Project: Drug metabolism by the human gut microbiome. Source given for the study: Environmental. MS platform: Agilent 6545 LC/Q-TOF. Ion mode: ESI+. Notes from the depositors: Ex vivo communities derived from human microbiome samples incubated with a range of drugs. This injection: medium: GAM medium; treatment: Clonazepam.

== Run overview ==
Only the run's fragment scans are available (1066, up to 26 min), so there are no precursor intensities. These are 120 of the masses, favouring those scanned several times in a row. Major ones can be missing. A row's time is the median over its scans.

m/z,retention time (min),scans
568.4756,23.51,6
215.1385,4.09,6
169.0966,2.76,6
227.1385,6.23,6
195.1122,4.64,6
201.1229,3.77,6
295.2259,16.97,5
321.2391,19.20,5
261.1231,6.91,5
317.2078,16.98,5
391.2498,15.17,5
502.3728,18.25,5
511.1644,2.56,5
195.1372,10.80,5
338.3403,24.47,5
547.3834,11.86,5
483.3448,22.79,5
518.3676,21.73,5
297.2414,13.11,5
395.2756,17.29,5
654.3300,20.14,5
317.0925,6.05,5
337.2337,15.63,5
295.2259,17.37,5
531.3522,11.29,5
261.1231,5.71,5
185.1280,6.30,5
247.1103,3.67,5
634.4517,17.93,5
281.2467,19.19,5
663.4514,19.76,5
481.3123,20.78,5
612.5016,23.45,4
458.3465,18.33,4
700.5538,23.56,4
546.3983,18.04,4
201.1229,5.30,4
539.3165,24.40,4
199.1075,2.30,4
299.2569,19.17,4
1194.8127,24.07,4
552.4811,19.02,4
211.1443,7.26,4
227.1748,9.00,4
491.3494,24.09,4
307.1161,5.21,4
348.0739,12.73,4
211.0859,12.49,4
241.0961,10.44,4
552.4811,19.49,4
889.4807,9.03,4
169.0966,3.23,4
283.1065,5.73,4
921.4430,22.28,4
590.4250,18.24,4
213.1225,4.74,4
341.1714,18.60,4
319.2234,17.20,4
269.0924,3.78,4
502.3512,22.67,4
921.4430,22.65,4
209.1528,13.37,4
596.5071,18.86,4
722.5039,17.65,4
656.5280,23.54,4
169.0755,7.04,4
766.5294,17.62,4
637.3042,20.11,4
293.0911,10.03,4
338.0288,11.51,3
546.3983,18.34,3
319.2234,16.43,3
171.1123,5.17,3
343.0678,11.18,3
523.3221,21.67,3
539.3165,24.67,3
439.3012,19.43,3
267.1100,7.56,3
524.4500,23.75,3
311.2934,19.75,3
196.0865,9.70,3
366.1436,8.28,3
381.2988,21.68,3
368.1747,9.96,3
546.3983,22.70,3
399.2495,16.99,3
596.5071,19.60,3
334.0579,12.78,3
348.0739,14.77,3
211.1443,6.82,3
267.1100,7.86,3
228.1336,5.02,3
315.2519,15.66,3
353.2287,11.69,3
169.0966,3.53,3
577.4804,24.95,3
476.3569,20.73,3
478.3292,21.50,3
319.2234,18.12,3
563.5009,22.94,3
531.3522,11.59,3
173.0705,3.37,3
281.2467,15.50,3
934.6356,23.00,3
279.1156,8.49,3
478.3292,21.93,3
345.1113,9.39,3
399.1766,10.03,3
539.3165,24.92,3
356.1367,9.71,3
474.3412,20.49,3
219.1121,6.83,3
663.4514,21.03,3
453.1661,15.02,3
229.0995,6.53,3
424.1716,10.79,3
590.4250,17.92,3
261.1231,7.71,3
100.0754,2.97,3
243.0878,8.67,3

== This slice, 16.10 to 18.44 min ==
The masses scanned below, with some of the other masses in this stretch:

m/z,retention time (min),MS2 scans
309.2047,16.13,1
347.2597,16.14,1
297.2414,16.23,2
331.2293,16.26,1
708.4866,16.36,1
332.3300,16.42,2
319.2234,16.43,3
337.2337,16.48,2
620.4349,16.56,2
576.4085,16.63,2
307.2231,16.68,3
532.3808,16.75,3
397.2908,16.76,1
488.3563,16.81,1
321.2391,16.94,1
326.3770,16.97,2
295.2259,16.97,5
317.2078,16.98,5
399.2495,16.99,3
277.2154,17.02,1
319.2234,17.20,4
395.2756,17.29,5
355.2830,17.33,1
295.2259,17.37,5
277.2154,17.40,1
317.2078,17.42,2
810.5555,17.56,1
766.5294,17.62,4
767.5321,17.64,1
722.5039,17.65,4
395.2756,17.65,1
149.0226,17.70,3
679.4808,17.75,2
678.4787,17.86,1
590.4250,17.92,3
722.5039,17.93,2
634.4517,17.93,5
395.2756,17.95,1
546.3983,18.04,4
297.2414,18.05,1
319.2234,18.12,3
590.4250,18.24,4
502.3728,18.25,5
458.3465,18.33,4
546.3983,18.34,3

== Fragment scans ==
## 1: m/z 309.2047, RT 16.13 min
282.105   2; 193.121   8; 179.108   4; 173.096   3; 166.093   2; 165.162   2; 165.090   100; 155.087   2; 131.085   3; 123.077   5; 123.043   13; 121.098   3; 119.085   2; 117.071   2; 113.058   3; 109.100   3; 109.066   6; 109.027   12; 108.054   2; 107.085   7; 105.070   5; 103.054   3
By mass alone: 105.070 C8H9+. Tentative formulas, best first: C18H29O4+, score 0.47. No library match.

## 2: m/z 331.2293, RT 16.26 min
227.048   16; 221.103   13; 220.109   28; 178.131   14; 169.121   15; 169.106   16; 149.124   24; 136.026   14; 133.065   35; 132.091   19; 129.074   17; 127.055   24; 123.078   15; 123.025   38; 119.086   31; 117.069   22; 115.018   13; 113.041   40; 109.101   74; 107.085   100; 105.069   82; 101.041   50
By mass alone: 119.086 C9H11+, 109.101 C8H13+, 107.085 C8H11+, 105.069 C8H9+. Formula: undetermined. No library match.

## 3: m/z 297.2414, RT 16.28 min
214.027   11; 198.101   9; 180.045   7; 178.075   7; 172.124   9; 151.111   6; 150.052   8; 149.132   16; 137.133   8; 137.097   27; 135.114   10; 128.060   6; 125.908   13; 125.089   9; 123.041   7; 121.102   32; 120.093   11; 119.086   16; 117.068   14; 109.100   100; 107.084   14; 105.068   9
Ion formula C18H33O3+; adduct and structure open.
Peak formulas, by exact mass: 105.068 C8H9+; 107.084 C8H11+; 109.100 C8H13+; 117.068 C9H9+; 119.086 C9H11+; 121.102 C9H13+; 137.097 C9H13O+; 137.133 C10H17+; 149.132 C11H17+; 151.111 C10H15O+

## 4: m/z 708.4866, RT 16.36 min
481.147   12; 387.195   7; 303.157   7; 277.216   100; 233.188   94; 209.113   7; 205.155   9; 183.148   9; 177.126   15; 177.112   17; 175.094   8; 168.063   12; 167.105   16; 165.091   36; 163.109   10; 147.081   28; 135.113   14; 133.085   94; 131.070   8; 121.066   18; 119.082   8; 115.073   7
C36H70NO12+; most likely C36H66O12 as [M+NH4]+. No structure assigned.
Peak formulas, by exact mass: 131.070 C6H11O3+; 133.085 C6H13O3+; 147.081 C10H11O+; 165.091 C10H13O2+; 167.105 C10H15O2+; 175.094 C8H15O4+; 177.112 C8H17O4+; 177.126 C12H17O+; 233.188 C16H25O+; 277.216 C18H29O2+; 303.157 C18H23O4+; 387.195 C26H27O3+
Chance of each structure for C36H66O12 [M+NH4]+: Octoxynol-11, CC(C)(C)CC(C)(C)c1ccc(OCCOCCOCCOCCOCCOCCOCCOCCOCCOCCOCCO)cc1: 44%; CCCCCCCCc1ccc(OCCOCCOCCOCCOCCOCCOCCOCCOCCOCCOCCO)cc1: 20%; other: 36%

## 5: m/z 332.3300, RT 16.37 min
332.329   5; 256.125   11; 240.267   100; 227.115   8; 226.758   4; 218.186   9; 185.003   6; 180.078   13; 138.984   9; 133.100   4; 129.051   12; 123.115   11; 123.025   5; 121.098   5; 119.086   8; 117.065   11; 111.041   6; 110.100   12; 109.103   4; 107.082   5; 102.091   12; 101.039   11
[M]+ of C23H42N; a weak lead is Benzyl-dimethyl-tetradecylammonium, CCCCCCCCCCCCCC[N+](C)(C)Cc1ccccc1 or something close to it.
Peak formulas, by exact mass: 119.086 C9H11+; 123.115 C9H15+; 133.100 C10H13+; 240.267 C16H34N+ (C7H8 lost); 332.329 C23H42N+ precursor

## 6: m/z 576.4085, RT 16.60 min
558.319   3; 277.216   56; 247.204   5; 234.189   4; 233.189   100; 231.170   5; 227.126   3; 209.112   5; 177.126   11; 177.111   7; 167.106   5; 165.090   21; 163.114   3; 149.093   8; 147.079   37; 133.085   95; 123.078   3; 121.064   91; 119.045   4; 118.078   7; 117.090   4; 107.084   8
Tentative composition C30H58NO9+.
Peak formulas, by exact mass: 107.084 C8H11+; 121.064 C8H9O+; 133.085 C6H13O3+; 147.079 C10H11O+; 165.090 C10H13O2+; 167.106 C10H15O2+; 177.111 C8H17O4+; 177.126 C12H17O+; 233.189 C16H25O+; 247.204 C17H27O+; 277.216 C18H29O2+

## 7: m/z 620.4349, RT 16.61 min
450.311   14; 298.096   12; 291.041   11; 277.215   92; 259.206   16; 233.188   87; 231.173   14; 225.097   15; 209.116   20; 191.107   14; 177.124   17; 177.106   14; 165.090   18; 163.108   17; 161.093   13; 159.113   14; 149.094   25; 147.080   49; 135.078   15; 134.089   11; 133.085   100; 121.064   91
[M+NH4]+ of C32H58O10; a weak lead is CCCCCCCCc1ccc(OCCOCCOCCOCCOCCOCCOCCOCCOCCO)cc1 or something close to it. This scan alone may not settle the call.
Peak formulas, by exact mass: 121.064 C8H9O+; 133.085 C6H13O3+; 147.080 C10H11O+; 165.090 C10H13O2+; 191.107 C12H15O2+; 209.116 C12H17O3+; 225.097 C8H17O7+; 231.173 C16H23O+; 233.188 C16H25O+; 259.206 C18H27O+; 277.215 C18H29O2+

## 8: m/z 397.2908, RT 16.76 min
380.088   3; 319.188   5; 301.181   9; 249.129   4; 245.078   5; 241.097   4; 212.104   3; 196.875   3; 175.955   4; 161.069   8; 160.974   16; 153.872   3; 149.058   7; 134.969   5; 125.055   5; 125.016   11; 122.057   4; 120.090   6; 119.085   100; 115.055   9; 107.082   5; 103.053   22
By mass alone: 119.085 C9H11+, 115.055 C9H7+. Formula: undetermined. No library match.

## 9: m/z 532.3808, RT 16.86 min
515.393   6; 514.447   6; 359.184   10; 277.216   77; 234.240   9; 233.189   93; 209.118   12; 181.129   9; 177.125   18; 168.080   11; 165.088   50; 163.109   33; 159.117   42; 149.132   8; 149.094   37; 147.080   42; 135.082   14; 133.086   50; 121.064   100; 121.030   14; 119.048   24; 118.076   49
[M+NH4]+ of C28H50O8; best candidate, uncertain: CC(C)(C)CC(C)(C)c1ccc(OCCOCCOCCOCCOCCOCCOCCO)cc1.
Peak formulas, by exact mass: 119.048 C8H7O+; 121.064 C8H9O+; 147.080 C10H11O+; 149.094 C10H13O+; 149.132 C11H17+; 159.117 C12H15+; 168.080 C12H10N+; 177.125 C12H17O+; 209.118 C12H17O3+; 233.189 C16H25O+; 277.216 C18H29O2+
Chance of each structure for C28H50O8 [M+NH4]+: CC(C)(C)CC(C)(C)c1ccc(OCCOCCOCCOCCOCCOCCOCCO)cc1: 61%; CCCCCCCCc1ccc(OCCOCCOCCOCCOCCOCCOCCO)cc1: 7%; other: 32%

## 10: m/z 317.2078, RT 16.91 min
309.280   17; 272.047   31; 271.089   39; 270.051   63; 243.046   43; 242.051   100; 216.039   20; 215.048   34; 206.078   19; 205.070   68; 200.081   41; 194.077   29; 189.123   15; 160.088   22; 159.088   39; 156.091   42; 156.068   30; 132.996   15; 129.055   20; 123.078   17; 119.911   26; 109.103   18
Ion formula C18H30NaO3+; adduct and structure open. This ion alone may not settle the call. Some main peaks are unassigned, so the spectrum may be mixed.

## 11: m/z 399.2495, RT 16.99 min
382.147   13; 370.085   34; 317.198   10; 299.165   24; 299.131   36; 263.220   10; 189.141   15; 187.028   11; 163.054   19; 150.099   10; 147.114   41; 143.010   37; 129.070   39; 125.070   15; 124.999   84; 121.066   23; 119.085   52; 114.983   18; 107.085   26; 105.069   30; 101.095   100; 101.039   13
[M+H]+ of C18H39O7P; best candidate, uncertain: Tri(butoxyethyl)phosphate, CCCCOCCOP(=O)(OCCOCCCC)OCCOCCCC.
Peak formulas, by exact mass: 101.039 C8H5+; 101.095 C6H13O+; 105.069 C8H9+; 107.085 C8H11+; 119.085 C9H11+; 121.066 C8H9O+; 124.999 C2H6O4P+; 129.070 C10H9+; 143.010 C2H8O5P+; 263.220 C14H31O4+
Chance of each structure for C18H39O7P [M+H]+: Tri(butoxyethyl)phosphate, CCCCOCCOP(=O)(OCCOCCCC)OCCOCCCC: 61%; other: 39%

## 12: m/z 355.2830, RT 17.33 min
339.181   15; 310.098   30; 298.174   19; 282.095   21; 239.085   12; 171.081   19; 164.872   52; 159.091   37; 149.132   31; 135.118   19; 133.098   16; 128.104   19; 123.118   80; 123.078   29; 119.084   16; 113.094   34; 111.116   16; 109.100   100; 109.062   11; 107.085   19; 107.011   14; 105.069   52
Tentative composition C21H39O4+.

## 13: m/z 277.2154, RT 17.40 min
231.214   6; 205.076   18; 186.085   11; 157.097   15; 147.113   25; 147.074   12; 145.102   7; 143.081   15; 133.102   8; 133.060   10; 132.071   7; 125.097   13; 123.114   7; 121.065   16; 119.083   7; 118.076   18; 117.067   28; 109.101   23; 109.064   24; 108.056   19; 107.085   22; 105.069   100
Tentative composition C18H29O2+.
Peak formulas, by exact mass: 105.069 C8H9+; 107.085 C8H11+; 109.064 C7H9O+; 109.101 C8H13+; 121.065 C8H9O+; 133.102 C10H13+
Chance of each structure for C18H28O2 [M+H]+: Bolandiol, CC12CCC3C4CCC(O)C=C4CCC3C1CCC2O: 20%; 19-Nor-5-androstenediol, CC12CCC3C4CCC(O)CC4=CCC3C1CCC2O: 6%; other: 74%

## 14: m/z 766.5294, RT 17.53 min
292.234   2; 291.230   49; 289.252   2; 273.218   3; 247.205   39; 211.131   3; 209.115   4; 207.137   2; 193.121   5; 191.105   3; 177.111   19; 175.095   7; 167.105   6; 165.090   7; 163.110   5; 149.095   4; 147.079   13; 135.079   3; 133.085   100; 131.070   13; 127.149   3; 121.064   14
[M+NH4]+ of C39H72O13; a weak lead is CCCCCCCCCc1ccc(OCCOCCOCCOCCOCCOCCOCCOCCOCCOCCOCCOCCO)cc1 or something close to it.
Peak formulas, by exact mass: 121.064 C8H9O+; 131.070 C6H11O3+; 133.085 C6H13O3+; 147.079 C10H11O+; 149.095 C10H13O+; 165.090 C10H13O2+; 167.105 C10H15O2+; 175.095 C8H15O4+; 177.111 C8H17O4+; 193.121 C12H17O2+; 247.205 C17H27O+; 291.230 C19H31O2+
Chance of each structure for C39H72O13 [M+NH4]+: CCCCCCCCCc1ccc(OCCOCCOCCOCCOCCOCCOCCOCCOCCOCCOCCOCCO)cc1: 36%; CCC(C)CCC(CC)c1ccc(OCCOCCOCCOCCOCCOCCOCCOCCOCCOCCOCCOCCO)cc1: 4%; CCCCCCC(C)(C)c1ccc(OCCOCCOCCOCCOCCOCCOCCOCCOCCOCCOCCOCCO)cc1: 3%; other: 57%

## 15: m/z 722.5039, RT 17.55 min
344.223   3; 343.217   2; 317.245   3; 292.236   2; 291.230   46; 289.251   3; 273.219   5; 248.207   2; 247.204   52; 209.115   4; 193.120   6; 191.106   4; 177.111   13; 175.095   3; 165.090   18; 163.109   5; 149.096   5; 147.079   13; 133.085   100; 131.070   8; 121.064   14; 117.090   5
[M+NH4]+ of C37H68O12; a weak lead is CCCCCCCCCc1ccc(OCCOCCOCCOCCOCCOCCOCCOCCOCCOCCOCCO)cc1 or something close to it. Class: Phenol ethers.
Peak formulas, by exact mass: 117.090 C6H13O2+; 121.064 C8H9O+; 131.070 C6H11O3+; 133.085 C6H13O3+; 147.079 C10H11O+; 149.096 C10H13O+; 165.090 C10H13O2+; 177.111 C8H17O4+; 191.106 C12H15O2+; 193.120 C12H17O2+; 247.204 C17H27O+; 273.219 C19H29O+; 291.230 C19H31O2+
Chance of each structure for C37H68O12 [M+NH4]+: CCCCCCCCCc1ccc(OCCOCCOCCOCCOCCOCCOCCOCCOCCOCCOCCO)cc1: 39%; CCCCCCC(C)(C)c1ccc(OCCOCCOCCOCCOCCOCCOCCOCCOCCOCCOCCO)cc1: 5%; CCC(C)CCC(CC)c1ccc(OCCOCCOCCOCCOCCOCCOCCOCCOCCOCCOCCO)cc1: 5%; CCCCCC(C)(CC)c1ccc(OCCOCCOCCOCCOCCOCCOCCOCCOCCOCCOCCO)cc1: 4%; other: 47%

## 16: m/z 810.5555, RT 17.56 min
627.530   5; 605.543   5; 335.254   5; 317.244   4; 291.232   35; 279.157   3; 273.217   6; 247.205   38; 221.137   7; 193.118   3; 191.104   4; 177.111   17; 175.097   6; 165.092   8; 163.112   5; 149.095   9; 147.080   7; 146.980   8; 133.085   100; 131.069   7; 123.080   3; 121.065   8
[M+NH4]+ of C41H76O14; a weak lead is CCCCCCCCCc1ccc(OCCOCCOCCOCCOCCOCCOCCOCCOCCOCCOCCOCCOCCO)cc1 or something close to it.
Peak formulas, by exact mass: 121.065 C8H9O+; 131.069 C6H11O3+; 133.085 C6H13O3+; 147.080 C10H11O+; 149.095 C10H13O+; 163.112 C11H15O+; 165.092 C10H13O2+; 175.097 C8H15O4+; 177.111 C8H17O4+; 221.137 C10H21O5+; 247.205 C17H27O+; 291.232 C19H31O2+; 335.254 C21H35O3+; 605.543 C39H73O4+
Chance of each structure for C41H76O14 [M+NH4]+: CCCCCCCCCc1ccc(OCCOCCOCCOCCOCCOCCOCCOCCOCCOCCOCCOCCOCCO)cc1: 38%; CCC(C)CCC(CC)c1ccc(OCCOCCOCCOCCOCCOCCOCCOCCOCCOCCOCCOCCOCCO)cc1: 6%; CCCCCCC(C)(C)c1ccc(OCCOCCOCCOCCOCCOCCOCCOCCOCCOCCOCCOCCOCCO)cc1: 5%; CCCCCC(C)(CC)c1ccc(OCCOCCOCCOCCOCCOCCOCCOCCOCCOCCOCCOCCOCCO)cc1: 4%; other: 47%

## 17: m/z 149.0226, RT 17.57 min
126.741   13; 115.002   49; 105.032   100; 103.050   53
Tentative composition C8H5O3+. Some main peaks are unassigned, so the spectrum may be mixed.

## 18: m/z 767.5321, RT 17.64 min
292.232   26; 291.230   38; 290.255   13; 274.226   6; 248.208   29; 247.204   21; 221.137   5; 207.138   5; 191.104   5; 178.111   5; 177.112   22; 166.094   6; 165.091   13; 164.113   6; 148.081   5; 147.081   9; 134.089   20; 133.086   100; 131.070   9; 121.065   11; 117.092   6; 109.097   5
Tentative composition C39H76NO13+. The selected precursor is its M+1 isotope peak.

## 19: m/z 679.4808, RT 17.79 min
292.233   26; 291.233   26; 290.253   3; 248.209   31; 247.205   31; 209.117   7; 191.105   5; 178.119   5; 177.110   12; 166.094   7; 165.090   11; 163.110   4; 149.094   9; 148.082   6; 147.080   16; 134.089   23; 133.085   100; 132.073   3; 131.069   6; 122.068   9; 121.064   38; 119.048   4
[M+NH4]+ of C35H64O11; a weak lead is CCCCCCCCCc1ccc(OCCOCCOCCOCCOCCOCCOCCOCCOCCOCCO)cc1 or something close to it. The selected precursor is its M+1 isotope peak.

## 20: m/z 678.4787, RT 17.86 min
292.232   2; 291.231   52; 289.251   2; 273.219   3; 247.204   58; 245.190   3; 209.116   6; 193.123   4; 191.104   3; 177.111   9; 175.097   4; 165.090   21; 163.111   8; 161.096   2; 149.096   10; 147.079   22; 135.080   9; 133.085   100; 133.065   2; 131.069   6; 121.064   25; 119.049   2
[M+NH4]+ of C35H64O11; a weak lead is CCCCCCCCCc1ccc(OCCOCCOCCOCCOCCOCCOCCOCCOCCOCCO)cc1 or something close to it.
Peak formulas, by exact mass: 121.064 C8H9O+; 131.069 C6H11O3+; 133.085 C6H13O3+; 135.080 C9H11O+; 147.079 C10H11O+; 149.096 C10H13O+; 163.111 C11H15O+; 165.090 C10H13O2+; 175.097 C8H15O4+; 177.111 C8H17O4+; 209.116 C12H17O3+; 247.204 C17H27O+; 291.231 C19H31O2+
Chance of each structure for C35H64O11 [M+NH4]+: CCCCCCCCCc1ccc(OCCOCCOCCOCCOCCOCCOCCOCCOCCOCCO)cc1: 29%; CC(C)CC(C)CC(C)c1ccc(OCCOCCOCCOCCOCCOCCOCCOCCOCCOCCO)cc1: 6%; CCC(C)CCC(CC)c1ccc(OCCOCCOCCOCCOCCOCCOCCOCCOCCOCCO)cc1: 6%; CCCCCCC(C)(C)c1ccc(OCCOCCOCCOCCOCCOCCOCCOCCOCCOCCO)cc1: 4%; CC(C)CCCCCCc1ccc(OCCOCCOCCOCCOCCOCCOCCOCCOCCOCCO)cc1: 3%; other: 52%

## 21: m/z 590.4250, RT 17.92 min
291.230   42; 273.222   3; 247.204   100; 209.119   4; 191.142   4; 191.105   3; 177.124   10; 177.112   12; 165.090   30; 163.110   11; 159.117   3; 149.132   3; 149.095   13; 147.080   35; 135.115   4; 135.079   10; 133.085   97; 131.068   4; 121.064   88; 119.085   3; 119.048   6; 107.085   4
[M+NH4]+ of C31H56O9; a weak lead is CCCCCCCCCc1ccc(OCCOCCOCCOCCOCCOCCOCCOCCO)cc1 or something close to it. This scan alone may not settle the call.
Peak formulas, by exact mass: 107.085 C8H11+; 119.048 C8H7O+; 121.064 C8H9O+; 135.079 C9H11O+; 147.080 C10H11O+; 149.095 C10H13O+; 163.110 C11H15O+; 165.090 C10H13O2+; 191.142 C13H19O+; 247.204 C17H27O+; 291.230 C19H31O2+
Chance of each structure for C31H56O9 [M+NH4]+: CCCCCCCCCc1ccc(OCCOCCOCCOCCOCCOCCOCCOCCO)cc1: 26%; CCCCCCC(C)(C)c1ccc(OCCOCCOCCOCCOCCOCCOCCOCCO)cc1: 5%; CCC(C)CCC(CC)c1ccc(OCCOCCOCCOCCOCCOCCOCCOCCO)cc1: 3%; CCCCC(CCCC)c1ccc(OCCOCCOCCOCCOCCOCCOCCOCCO)cc1: 3%; CCCCCC(C)(CC)c1ccc(OCCOCCOCCOCCOCCOCCOCCOCCO)cc1: 3%; other: 60%

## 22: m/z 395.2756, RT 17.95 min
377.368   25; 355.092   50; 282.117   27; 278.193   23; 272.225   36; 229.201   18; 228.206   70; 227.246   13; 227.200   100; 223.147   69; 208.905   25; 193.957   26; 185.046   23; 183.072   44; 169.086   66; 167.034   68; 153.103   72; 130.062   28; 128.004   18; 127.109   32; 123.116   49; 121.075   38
By mass alone: 153.103 C8H13N2O+. Formula: undetermined. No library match.

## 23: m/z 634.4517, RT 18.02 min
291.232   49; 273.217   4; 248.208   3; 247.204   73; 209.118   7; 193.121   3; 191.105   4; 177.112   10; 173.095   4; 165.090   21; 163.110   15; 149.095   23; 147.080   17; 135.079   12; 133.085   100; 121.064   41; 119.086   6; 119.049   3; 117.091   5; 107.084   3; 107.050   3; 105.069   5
[M+NH4]+ of C33H60O10; best candidate, uncertain: Nonoxynol-9, CCCCCCCCCc1ccc(OCCOCCOCCOCCOCCOCCOCCOCCOCCO)cc1. Class: Phenol ethers.
Peak formulas, by exact mass: 105.069 C8H9+; 117.091 C6H13O2+; 119.086 C9H11+; 121.064 C8H9O+; 133.085 C6H13O3+; 135.079 C9H11O+; 147.080 C10H11O+; 149.095 C10H13O+; 163.110 C11H15O+; 165.090 C10H13O2+; 173.095 C12H13O+; 177.112 C8H17O4+; 191.105 C12H15O2+; 209.118 C12H17O3+; 247.204 C17H27O+; 291.232 C19H31O2+
Chance of each structure for C33H60O10 [M+NH4]+: Nonoxynol-9, CCCCCCCCCc1ccc(OCCOCCOCCOCCOCCOCCOCCOCCOCCO)cc1: 51%; CCC(C)CCC(CC)c1ccc(OCCOCCOCCOCCOCCOCCOCCOCCOCCO)cc1: 7%; CCC(C)CC(C)(CC)c1ccc(OCCOCCOCCOCCOCCOCCOCCOCCOCCO)cc1: 6%; CCCCCCC(C)(C)c1ccc(OCCOCCOCCOCCOCCOCCOCCOCCOCCO)cc1: 5%; other: 31%

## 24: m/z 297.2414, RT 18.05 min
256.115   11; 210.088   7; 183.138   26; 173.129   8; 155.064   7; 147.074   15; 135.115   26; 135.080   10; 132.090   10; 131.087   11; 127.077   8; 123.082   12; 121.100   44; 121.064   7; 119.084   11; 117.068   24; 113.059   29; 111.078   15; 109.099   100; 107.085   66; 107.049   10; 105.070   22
Tentative composition C18H33O3+. This scan alone may not settle the call.
Peak formulas, by exact mass: 105.070 C8H9+; 107.049 C7H7O+; 107.085 C8H11+; 113.059 C6H9O2+; 117.068 C9H9+; 119.084 C9H11+; 121.064 C8H9O+; 121.100 C9H13+; 135.080 C9H11O+; 183.138 C11H19O2+

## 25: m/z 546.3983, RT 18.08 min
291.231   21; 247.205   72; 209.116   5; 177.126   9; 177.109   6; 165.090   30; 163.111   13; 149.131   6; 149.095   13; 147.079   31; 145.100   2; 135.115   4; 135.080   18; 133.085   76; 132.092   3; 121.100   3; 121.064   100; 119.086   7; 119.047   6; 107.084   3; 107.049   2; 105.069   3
[M+NH4]+ of C29H52O8; a weak lead is CCCCCCCCCc1ccc(OCCOCCOCCOCCOCCOCCOCCO)cc1 or something close to it.
Peak formulas, by exact mass: 119.047 C8H7O+; 119.086 C9H11+; 121.064 C8H9O+; 135.080 C9H11O+; 147.079 C10H11O+; 149.095 C10H13O+; 149.131 C11H17+; 163.111 C11H15O+; 165.090 C10H13O2+; 177.126 C12H17O+; 209.116 C12H17O3+; 247.205 C17H27O+; 291.231 C19H31O2+
Chance of each structure for C29H52O8 [M+NH4]+: CCCCCCCCCc1ccc(OCCOCCOCCOCCOCCOCCOCCO)cc1: 21%; CCCCCCC(C)(C)c1ccc(OCCOCCOCCOCCOCCOCCOCCO)cc1: 17%; other: 62%

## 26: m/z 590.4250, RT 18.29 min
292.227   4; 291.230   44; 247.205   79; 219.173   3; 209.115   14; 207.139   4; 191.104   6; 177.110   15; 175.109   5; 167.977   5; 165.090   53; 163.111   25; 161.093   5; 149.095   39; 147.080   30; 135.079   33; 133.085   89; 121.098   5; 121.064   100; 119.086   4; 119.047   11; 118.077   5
[M+NH4]+ of C31H56O9; a weak lead is CCCCCCCCCc1ccc(OCCOCCOCCOCCOCCOCCOCCOCCO)cc1 or something close to it. This scan alone may not settle the call.
Peak formulas, by exact mass: 119.047 C8H7O+; 121.064 C8H9O+; 135.079 C9H11O+; 147.080 C10H11O+; 149.095 C10H13O+; 163.111 C11H15O+; 165.090 C10H13O2+; 167.977 C2H2NO8+; 209.115 C12H17O3+; 247.205 C17H27O+; 291.230 C19H31O2+
Chance of each structure for C31H56O9 [M+NH4]+: CCCCCCCCCc1ccc(OCCOCCOCCOCCOCCOCCOCCOCCO)cc1: 26%; CCCCCCC(C)(C)c1ccc(OCCOCCOCCOCCOCCOCCOCCOCCO)cc1: 5%; CCC(C)CCC(CC)c1ccc(OCCOCCOCCOCCOCCOCCOCCOCCO)cc1: 3%; CCCCC(CCCC)c1ccc(OCCOCCOCCOCCOCCOCCOCCOCCO)cc1: 3%; CCCCCC(C)(CC)c1ccc(OCCOCCOCCOCCOCCOCCOCCOCCO)cc1: 3%; other: 60%

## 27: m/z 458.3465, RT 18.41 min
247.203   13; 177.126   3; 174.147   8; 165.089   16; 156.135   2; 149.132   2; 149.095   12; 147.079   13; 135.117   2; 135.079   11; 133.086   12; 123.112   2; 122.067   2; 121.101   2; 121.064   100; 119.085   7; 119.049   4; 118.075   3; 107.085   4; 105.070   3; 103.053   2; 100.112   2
[M+NH4]+ of C25H44O6; best candidate, uncertain: CCCCCCCCCc1ccc(OCCOCCOCCOCCOCCO)cc1.
Peak formulas, by exact mass: 107.085 C8H11+; 119.085 C9H11+; 121.064 C8H9O+; 135.079 C9H11O+; 147.079 C10H11O+; 149.095 C10H13O+; 165.089 C10H13O2+; 174.147 C9H20NO2+; 247.203 C17H27O+
Chance of each structure for C25H44O6 [M+NH4]+: CCCCCCCCCc1ccc(OCCOCCOCCOCCOCCO)cc1: 64%; other: 36%

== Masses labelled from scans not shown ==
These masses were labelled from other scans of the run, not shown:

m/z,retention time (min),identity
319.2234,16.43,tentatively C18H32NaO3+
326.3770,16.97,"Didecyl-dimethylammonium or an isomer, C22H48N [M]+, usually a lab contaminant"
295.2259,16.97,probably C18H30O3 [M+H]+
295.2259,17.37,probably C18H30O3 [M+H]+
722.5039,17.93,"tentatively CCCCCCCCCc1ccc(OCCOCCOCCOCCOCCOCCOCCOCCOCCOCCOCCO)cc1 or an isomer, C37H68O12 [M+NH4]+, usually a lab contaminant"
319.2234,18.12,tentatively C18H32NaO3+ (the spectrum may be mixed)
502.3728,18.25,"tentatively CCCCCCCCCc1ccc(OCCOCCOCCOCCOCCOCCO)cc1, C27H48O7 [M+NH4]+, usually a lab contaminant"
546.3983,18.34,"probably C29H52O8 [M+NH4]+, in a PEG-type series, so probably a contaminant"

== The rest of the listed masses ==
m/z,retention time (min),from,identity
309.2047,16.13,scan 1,not assigned
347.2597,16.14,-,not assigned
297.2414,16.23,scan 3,C18H33O3+
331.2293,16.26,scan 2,not assigned
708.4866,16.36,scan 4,probably C36H66O12 [M+NH4]+
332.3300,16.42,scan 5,"tentatively Benzyl-dimethyl-tetradecylammonium or an isomer, C23H42N [M]+, usually a lab contaminant"
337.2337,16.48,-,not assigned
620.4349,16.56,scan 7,"tentatively CCCCCCCCc1ccc(OCCOCCOCCOCCOCCOCCOCCOCCOCCO)cc1 or an isomer, C32H58O10 [M+NH4]+, usually a lab contaminant"
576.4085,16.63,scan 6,tentatively C30H58NO9+
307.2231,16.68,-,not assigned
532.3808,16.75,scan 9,"tentatively CC(C)(C)CC(C)(C)c1ccc(OCCOCCOCCOCCOCCOCCOCCO)cc1, C28H50O8 [M+NH4]+, usually a lab contaminant"
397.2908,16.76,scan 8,not assigned
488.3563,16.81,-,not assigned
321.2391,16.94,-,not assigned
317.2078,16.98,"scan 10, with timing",probably [M+Na]+ of the molecule that gives 295.2259 (C18H30O3)
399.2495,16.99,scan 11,"tentatively Tri(butoxyethyl)phosphate, C18H39O7P [M+H]+, usually a lab contaminant"
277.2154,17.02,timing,probably [M+H-H2O]+ of the molecule that gives 295.2259 (C18H30O3)
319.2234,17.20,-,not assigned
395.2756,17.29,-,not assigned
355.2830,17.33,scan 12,tentatively C21H39O4+
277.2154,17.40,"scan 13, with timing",probably [M+H-H2O]+ of the molecule that gives 295.2259 (C18H30O3)
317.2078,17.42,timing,probably [M+Na]+ of the molecule that gives 295.2259 (C18H30O3)
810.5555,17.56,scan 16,"tentatively CCCCCCCCCc1ccc(OCCOCCOCCOCCOCCOCCOCCOCCOCCOCCOCCOCCOCCO)cc1 or an isomer, C41H76O14 [M+NH4]+, usually a lab contaminant"
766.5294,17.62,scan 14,"tentatively CCCCCCCCCc1ccc(OCCOCCOCCOCCOCCOCCOCCOCCOCCOCCOCCOCCO)cc1 or an isomer, C39H72O13 [M+NH4]+, usually a lab contaminant"
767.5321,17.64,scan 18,perhaps an isotope peak of C39H76NO13+
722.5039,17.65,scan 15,"tentatively CCCCCCCCCc1ccc(OCCOCCOCCOCCOCCOCCOCCOCCOCCOCCOCCO)cc1 or an isomer, C37H68O12 [M+NH4]+, usually a lab contaminant"
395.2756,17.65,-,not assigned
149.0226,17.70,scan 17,tentatively C8H5O3+ (the spectrum may be mixed)
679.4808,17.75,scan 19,perhaps an isotope peak of C35H68NO11+
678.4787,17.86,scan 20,"tentatively CCCCCCCCCc1ccc(OCCOCCOCCOCCOCCOCCOCCOCCOCCOCCO)cc1 or an isomer, C35H64O11 [M+NH4]+, usually a lab contaminant"
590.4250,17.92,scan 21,"tentatively CCCCCCCCCc1ccc(OCCOCCOCCOCCOCCOCCOCCOCCO)cc1 or an isomer, C31H56O9 [M+NH4]+, usually a lab contaminant"
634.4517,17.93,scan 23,"tentatively Nonoxynol-9, C33H60O10 [M+NH4]+, usually a lab contaminant"
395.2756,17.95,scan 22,not assigned
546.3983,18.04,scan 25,"tentatively CCCCCCCCCc1ccc(OCCOCCOCCOCCOCCOCCOCCO)cc1 or an isomer, C29H52O8 [M+NH4]+, usually a lab contaminant"
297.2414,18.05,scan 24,tentatively C18H33O3+
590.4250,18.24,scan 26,"tentatively CCCCCCCCCc1ccc(OCCOCCOCCOCCOCCOCCOCCOCCO)cc1 or an isomer, C31H56O9 [M+NH4]+, usually a lab contaminant"
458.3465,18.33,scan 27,"tentatively CCCCCCCCCc1ccc(OCCOCCOCCOCCOCCO)cc1, C25H44O6 [M+NH4]+, usually a lab contaminant"

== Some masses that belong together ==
- At 16.97 min, 3 masses probably come from one molecule, C18H30O3: 295.2259 [M+H]+, 317.2078 [M+Na]+ and 277.2154 [M+H-H2O]+.
- At 17.37 min, 3 masses probably come from one molecule, C18H30O3: 295.2259 [M+H]+, 317.2078 [M+Na]+ and 277.2154 [M+H-H2O]+.